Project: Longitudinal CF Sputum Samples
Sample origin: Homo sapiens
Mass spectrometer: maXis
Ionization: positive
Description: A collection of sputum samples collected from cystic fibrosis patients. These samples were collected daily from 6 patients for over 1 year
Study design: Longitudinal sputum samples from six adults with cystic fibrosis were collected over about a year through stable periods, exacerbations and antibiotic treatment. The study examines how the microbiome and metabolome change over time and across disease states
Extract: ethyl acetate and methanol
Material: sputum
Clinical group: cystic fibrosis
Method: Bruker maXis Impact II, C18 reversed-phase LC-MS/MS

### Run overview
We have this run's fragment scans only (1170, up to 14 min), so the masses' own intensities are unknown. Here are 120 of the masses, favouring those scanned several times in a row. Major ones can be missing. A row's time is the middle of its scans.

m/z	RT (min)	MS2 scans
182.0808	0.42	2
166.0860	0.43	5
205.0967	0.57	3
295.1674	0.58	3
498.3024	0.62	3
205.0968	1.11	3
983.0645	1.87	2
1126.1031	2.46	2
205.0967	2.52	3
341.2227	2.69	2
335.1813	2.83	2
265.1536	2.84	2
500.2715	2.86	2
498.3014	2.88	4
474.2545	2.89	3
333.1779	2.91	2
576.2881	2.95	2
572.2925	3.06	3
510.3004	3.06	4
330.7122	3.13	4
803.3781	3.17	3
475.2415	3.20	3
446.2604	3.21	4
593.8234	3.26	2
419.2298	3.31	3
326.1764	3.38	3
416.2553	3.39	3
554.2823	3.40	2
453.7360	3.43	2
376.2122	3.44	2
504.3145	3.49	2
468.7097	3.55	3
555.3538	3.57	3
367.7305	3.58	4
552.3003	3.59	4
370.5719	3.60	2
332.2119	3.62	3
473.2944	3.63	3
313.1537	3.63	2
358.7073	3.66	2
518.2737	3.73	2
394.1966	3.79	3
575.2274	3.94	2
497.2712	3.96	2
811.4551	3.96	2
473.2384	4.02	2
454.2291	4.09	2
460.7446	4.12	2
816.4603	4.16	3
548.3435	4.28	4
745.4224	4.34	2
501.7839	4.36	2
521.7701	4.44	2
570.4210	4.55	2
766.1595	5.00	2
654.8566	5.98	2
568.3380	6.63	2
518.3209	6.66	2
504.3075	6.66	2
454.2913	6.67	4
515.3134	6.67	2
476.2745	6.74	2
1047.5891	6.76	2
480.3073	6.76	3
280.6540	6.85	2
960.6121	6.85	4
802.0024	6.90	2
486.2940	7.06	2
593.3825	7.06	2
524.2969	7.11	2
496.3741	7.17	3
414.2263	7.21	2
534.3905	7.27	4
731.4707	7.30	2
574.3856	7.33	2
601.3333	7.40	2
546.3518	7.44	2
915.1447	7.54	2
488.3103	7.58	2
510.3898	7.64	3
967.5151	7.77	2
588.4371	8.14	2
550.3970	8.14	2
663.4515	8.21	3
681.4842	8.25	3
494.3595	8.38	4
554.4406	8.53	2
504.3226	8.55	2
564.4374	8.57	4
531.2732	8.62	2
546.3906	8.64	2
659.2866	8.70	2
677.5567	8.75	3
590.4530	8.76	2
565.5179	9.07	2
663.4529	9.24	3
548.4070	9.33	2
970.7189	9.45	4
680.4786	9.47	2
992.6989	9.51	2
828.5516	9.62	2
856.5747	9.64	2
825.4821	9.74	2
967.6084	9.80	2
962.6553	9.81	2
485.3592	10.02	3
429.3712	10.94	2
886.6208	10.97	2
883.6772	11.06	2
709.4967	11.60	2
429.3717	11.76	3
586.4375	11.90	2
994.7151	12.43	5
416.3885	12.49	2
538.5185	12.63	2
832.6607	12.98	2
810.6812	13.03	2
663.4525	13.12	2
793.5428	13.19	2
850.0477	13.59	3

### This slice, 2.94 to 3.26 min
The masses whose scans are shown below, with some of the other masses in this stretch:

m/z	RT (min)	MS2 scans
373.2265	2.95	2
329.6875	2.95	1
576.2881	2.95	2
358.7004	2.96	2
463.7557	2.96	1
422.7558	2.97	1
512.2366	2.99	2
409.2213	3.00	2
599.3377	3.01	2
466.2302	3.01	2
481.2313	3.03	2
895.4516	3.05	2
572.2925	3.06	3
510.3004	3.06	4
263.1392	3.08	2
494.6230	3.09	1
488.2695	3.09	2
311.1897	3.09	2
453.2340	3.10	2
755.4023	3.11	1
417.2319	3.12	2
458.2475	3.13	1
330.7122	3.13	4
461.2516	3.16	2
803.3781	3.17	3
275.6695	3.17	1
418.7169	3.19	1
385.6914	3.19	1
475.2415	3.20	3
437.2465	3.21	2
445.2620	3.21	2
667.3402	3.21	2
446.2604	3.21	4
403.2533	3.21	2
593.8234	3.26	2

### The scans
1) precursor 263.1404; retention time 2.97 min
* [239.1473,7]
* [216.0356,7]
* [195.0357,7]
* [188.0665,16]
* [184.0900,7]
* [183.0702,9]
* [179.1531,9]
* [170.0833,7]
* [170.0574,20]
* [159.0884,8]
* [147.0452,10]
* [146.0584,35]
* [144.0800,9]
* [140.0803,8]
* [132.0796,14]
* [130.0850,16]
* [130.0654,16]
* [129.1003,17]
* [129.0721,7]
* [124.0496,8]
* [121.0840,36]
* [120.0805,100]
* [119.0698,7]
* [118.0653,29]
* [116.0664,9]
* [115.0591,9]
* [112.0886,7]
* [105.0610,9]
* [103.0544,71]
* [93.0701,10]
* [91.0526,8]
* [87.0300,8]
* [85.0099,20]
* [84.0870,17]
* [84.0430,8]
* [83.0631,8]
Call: Low-mass fragments fit 130.0654 C9H8N+, 120.0805 C8H10N+, 118.0653 C8H8N+, 103.0544 C8H7+, 93.0701 C7H9+.

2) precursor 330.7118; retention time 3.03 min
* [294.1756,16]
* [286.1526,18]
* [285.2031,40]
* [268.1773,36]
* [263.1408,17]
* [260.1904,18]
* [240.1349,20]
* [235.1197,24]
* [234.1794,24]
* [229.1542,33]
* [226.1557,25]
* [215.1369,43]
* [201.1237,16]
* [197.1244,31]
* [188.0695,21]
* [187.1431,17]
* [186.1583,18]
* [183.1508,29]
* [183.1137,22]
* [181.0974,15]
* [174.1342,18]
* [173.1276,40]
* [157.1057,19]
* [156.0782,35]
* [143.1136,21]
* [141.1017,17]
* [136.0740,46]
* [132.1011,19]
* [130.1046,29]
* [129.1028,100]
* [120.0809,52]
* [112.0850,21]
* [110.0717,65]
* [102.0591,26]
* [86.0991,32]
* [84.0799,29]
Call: Low-mass fragments fit 120.0809 C8H10N+.

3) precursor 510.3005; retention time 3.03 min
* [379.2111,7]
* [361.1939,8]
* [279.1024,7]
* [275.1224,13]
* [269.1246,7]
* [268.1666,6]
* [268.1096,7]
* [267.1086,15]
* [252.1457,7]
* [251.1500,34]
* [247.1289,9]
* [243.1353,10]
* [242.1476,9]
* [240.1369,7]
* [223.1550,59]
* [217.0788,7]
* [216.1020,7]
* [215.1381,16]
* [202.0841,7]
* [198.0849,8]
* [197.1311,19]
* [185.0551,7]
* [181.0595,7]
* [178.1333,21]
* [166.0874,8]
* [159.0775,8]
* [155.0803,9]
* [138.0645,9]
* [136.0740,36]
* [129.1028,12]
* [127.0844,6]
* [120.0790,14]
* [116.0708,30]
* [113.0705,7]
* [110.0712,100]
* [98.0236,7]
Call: Likely formula C23H39N7O6 ([M+H]+, ion C23H40N7O6+).

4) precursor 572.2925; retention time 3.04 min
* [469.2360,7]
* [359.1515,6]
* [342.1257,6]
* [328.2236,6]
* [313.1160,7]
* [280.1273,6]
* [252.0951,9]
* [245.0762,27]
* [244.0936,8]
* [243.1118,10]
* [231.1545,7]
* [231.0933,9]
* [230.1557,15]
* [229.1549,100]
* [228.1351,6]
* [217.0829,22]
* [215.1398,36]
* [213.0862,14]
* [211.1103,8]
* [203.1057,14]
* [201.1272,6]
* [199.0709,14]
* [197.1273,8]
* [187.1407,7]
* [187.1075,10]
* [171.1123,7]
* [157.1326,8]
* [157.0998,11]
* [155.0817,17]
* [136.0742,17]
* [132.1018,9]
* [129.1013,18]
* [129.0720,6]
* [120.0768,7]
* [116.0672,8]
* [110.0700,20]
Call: Low-mass fragments fit 171.1123 C8H15N2O2+, 155.0817 C7H11N2O2+, 132.1018 C6H14NO2+.

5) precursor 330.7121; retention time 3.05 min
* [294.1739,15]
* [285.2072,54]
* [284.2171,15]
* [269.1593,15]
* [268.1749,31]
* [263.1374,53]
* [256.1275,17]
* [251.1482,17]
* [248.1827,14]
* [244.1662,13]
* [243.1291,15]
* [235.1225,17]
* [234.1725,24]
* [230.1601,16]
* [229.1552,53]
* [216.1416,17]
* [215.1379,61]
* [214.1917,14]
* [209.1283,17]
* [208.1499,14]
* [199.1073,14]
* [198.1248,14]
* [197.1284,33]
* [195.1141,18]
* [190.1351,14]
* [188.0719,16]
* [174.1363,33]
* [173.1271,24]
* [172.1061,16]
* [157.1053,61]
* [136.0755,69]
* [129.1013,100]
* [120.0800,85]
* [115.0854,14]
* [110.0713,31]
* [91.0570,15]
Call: Low-mass fragments fit 120.0800 C8H10N+, 110.0713 C5H8N3+.

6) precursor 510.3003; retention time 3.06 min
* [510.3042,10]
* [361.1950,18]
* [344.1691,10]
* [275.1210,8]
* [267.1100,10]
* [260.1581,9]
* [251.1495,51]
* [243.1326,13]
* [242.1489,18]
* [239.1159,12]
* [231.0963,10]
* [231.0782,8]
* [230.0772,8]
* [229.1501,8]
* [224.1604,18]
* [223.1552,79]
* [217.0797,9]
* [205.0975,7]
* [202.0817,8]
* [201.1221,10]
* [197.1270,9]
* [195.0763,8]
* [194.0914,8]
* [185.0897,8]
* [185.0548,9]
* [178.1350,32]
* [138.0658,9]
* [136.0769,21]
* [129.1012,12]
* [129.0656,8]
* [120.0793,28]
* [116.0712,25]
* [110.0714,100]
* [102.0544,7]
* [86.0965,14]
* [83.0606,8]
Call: Peaks explained: 251.1495 C12H19N4O2+, 242.1489 C11H20N3O3+, 223.1552 C11H19N4O+, 116.0712 C5H10NO2+, 110.0714 C5H8N3+, 86.0965 C5H12N+. Likely formula C23H39N7O6 ([M+H]+, ion C23H40N7O6+).

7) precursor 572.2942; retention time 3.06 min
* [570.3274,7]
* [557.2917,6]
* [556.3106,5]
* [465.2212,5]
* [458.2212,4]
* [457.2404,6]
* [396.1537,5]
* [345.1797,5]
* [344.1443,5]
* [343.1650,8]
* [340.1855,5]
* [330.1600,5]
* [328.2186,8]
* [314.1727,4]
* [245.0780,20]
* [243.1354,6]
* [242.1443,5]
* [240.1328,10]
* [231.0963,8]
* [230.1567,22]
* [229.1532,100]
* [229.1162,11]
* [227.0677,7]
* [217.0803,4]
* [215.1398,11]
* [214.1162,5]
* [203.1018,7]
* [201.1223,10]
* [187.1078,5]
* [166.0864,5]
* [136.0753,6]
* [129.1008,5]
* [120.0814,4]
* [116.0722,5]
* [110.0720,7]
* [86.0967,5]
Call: Low-mass fragments fit 136.0753 C8H10NO+, 86.0967 C5H12N+.

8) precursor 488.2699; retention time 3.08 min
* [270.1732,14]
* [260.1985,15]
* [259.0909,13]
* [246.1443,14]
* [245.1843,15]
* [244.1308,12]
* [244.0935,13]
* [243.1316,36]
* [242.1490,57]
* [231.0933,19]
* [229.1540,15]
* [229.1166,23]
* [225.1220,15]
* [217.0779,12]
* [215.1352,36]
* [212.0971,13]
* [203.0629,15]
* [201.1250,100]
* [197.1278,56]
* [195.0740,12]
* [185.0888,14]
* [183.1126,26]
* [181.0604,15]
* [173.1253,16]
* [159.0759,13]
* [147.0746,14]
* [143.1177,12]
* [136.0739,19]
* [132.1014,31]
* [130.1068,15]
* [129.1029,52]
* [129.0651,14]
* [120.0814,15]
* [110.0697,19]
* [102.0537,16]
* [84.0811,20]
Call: Likely formula C21H37N5O8 ([M+H]+, ion C21H38N5O8+). This scan alone may not settle the call.

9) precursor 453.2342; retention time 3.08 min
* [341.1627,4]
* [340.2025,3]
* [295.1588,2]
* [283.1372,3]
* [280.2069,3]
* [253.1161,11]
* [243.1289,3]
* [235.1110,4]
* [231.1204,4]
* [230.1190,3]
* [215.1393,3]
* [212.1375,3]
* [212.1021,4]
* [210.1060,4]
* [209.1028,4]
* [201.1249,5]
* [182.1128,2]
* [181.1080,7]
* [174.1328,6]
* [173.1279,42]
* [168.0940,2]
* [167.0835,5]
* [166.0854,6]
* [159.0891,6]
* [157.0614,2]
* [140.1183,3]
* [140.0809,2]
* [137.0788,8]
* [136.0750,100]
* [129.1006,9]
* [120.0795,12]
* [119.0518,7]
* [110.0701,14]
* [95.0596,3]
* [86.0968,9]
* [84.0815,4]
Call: Fragment formulas: 181.1080 C8H13N4O+, 173.1279 C8H17N2O2+, 136.0750 C8H10NO+, 120.0795 C8H10N+, 110.0701 C5H8N3+, 86.0968 C5H12N+. [M+H]+ of C21H32N4O7; a weak lead is CC(C)CC(NC(=O)C(N)CO)C(=O)NC(Cc1ccc(O)cc1)C(=O)NC(C)C(=O)O or something close to it. Likely class: Polypeptides.
Structure candidates for C21H32N4O7 [M+H]+, most likely first: CC(C)CC(NC(=O)C(N)CO)C(=O)NC(Cc1ccc(O)cc1)C(=O)NC(C)C(=O)O (0.16); CCC(C)C(NC(=O)C(N)CO)C(=O)NC(Cc1ccc(O)cc1)C(=O)NC(C)C(=O)O (in silico) (0.04); other (0.80)

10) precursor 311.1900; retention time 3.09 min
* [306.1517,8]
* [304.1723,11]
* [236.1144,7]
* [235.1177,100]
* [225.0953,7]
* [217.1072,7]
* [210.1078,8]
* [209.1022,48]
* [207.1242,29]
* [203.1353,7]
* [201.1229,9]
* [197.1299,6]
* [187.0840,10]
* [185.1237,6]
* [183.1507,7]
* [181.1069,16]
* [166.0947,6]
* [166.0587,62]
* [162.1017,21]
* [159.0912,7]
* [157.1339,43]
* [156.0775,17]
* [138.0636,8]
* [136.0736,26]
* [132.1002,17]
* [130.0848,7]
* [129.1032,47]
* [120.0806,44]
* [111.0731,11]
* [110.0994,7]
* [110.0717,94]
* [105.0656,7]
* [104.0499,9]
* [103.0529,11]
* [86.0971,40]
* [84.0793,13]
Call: Low-mass fragments fit 162.1017 C9H12N3+, 120.0806 C8H10N+, 105.0656 C3H9N2O2+.

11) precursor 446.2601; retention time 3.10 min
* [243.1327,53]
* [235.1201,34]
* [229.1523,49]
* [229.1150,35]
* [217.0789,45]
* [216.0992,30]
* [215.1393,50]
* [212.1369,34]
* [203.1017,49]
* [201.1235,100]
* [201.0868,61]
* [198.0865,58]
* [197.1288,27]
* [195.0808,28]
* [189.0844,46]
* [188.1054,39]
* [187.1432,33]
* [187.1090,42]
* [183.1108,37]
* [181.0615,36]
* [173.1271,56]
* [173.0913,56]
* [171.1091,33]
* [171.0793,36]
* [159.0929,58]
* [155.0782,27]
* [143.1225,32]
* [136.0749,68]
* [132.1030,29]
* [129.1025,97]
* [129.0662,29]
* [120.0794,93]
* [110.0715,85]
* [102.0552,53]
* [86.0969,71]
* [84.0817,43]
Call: Low-mass fragments fit 173.0913 C7H13N2O3+, 129.1025 C6H13N2O+, 129.0662 C5H9N2O2+, 102.0552 C4H8NO2+.

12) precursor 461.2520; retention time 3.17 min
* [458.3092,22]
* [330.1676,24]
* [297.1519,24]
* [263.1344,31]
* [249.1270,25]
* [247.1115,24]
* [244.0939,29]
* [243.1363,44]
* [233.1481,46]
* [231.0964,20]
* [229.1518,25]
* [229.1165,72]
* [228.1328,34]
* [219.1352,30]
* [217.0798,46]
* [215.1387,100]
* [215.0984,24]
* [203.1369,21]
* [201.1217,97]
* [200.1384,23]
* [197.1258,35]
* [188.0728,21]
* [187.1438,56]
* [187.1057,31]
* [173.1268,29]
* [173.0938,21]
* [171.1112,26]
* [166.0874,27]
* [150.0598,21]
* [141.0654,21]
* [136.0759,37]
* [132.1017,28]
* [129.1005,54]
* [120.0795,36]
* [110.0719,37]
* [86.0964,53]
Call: Tentative composition C19H37N6O5S+. This spectrum alone may not be enough to confirm it.

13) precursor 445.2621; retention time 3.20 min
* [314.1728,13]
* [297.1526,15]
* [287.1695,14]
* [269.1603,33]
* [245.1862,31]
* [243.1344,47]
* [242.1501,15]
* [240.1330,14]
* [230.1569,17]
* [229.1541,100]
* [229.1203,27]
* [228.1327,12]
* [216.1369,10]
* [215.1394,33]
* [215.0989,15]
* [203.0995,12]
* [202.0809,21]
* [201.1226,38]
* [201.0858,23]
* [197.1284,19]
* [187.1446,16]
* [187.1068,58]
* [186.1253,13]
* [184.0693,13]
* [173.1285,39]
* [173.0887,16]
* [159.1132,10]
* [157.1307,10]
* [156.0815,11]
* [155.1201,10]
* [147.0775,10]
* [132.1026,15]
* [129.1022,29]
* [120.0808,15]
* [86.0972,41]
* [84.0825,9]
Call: Low-mass fragments fit 173.1285 C8H17N2O2+, 129.1022 C6H13N2O+, 120.0808 C8H10N+.

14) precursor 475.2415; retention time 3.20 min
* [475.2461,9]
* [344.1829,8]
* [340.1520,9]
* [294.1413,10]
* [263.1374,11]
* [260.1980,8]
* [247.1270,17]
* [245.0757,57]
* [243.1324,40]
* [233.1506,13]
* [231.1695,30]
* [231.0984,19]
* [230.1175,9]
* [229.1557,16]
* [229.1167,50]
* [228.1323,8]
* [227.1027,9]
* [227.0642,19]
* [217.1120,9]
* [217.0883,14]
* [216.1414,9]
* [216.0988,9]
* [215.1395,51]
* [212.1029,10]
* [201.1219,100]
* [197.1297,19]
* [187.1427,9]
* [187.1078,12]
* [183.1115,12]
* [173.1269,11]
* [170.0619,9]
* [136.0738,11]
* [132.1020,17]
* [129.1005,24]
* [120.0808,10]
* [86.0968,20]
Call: Low-mass fragments fit 132.1020 C6H14NO2+, 120.0808 C8H10N+, 86.0968 C5H12N+.

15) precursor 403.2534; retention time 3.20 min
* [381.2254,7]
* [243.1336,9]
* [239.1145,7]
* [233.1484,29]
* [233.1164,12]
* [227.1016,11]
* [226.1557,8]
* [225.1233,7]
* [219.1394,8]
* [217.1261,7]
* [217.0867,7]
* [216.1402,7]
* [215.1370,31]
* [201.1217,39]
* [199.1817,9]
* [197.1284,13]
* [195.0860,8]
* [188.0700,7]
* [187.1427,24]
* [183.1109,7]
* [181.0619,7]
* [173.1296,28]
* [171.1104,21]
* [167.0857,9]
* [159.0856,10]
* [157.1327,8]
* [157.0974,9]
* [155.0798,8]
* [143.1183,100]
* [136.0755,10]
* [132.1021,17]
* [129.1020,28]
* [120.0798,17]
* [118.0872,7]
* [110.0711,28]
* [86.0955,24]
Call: Tentative composition C18H35N4O6+. This spectrum alone may not be enough to confirm it.

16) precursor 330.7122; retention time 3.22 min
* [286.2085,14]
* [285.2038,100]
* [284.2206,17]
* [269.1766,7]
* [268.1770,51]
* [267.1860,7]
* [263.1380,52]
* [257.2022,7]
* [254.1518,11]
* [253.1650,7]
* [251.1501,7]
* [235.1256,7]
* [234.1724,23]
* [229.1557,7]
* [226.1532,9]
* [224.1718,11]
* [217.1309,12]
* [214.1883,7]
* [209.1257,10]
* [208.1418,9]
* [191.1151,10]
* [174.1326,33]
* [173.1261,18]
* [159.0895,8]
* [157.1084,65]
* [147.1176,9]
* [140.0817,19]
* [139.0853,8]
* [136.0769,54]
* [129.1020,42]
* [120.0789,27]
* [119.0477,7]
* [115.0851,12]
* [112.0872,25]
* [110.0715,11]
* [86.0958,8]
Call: Low-mass fragments fit 129.1020 C6H13N2O+, 110.0715 C5H8N3+, 86.0958 C5H12N+.

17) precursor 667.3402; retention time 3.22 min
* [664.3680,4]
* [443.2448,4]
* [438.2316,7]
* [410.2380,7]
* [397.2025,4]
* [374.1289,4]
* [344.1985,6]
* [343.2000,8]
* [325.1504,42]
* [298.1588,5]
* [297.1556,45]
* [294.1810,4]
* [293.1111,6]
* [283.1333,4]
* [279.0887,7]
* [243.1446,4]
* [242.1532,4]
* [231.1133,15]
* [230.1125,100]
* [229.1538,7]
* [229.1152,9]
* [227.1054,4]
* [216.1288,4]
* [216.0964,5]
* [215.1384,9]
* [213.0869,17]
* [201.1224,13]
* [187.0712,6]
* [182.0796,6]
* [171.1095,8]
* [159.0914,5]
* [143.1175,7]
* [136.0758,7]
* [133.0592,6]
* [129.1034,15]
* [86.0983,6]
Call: Low-mass fragments fit 159.0914 C10H11N2+, 143.1175 C7H15N2O+, 136.0758 C8H10NO+.

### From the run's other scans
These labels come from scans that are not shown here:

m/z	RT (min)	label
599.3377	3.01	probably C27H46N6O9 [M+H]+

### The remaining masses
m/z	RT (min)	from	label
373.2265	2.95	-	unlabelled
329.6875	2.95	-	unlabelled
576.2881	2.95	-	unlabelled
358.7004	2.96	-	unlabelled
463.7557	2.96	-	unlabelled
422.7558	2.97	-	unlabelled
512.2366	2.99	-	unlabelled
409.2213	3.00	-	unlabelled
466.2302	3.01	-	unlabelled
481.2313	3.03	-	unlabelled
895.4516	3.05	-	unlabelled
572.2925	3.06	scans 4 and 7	unlabelled
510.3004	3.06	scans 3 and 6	probably C23H39N7O6 [M+H]+
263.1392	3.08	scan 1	unlabelled
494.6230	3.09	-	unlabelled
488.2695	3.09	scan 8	probably C21H37N5O8 [M+H]+
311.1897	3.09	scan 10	unlabelled
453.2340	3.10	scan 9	tentatively CC(C)CC(NC(=O)C(N)CO)C(=O)NC(Cc1ccc(O)cc1)C(=O)NC(C)C(=O)O or an isomer, C21H32N4O7 [M+H]+
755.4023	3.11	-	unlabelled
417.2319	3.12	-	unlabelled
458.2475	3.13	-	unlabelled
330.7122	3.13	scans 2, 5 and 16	unlabelled
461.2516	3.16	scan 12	tentatively C19H37N6O5S+
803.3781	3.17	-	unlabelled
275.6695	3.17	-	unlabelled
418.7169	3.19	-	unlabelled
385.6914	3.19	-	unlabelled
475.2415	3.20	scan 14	unlabelled
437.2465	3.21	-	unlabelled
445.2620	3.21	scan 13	unlabelled
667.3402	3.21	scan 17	unlabelled
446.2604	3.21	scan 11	unlabelled
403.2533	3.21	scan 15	tentatively C18H35N4O6+
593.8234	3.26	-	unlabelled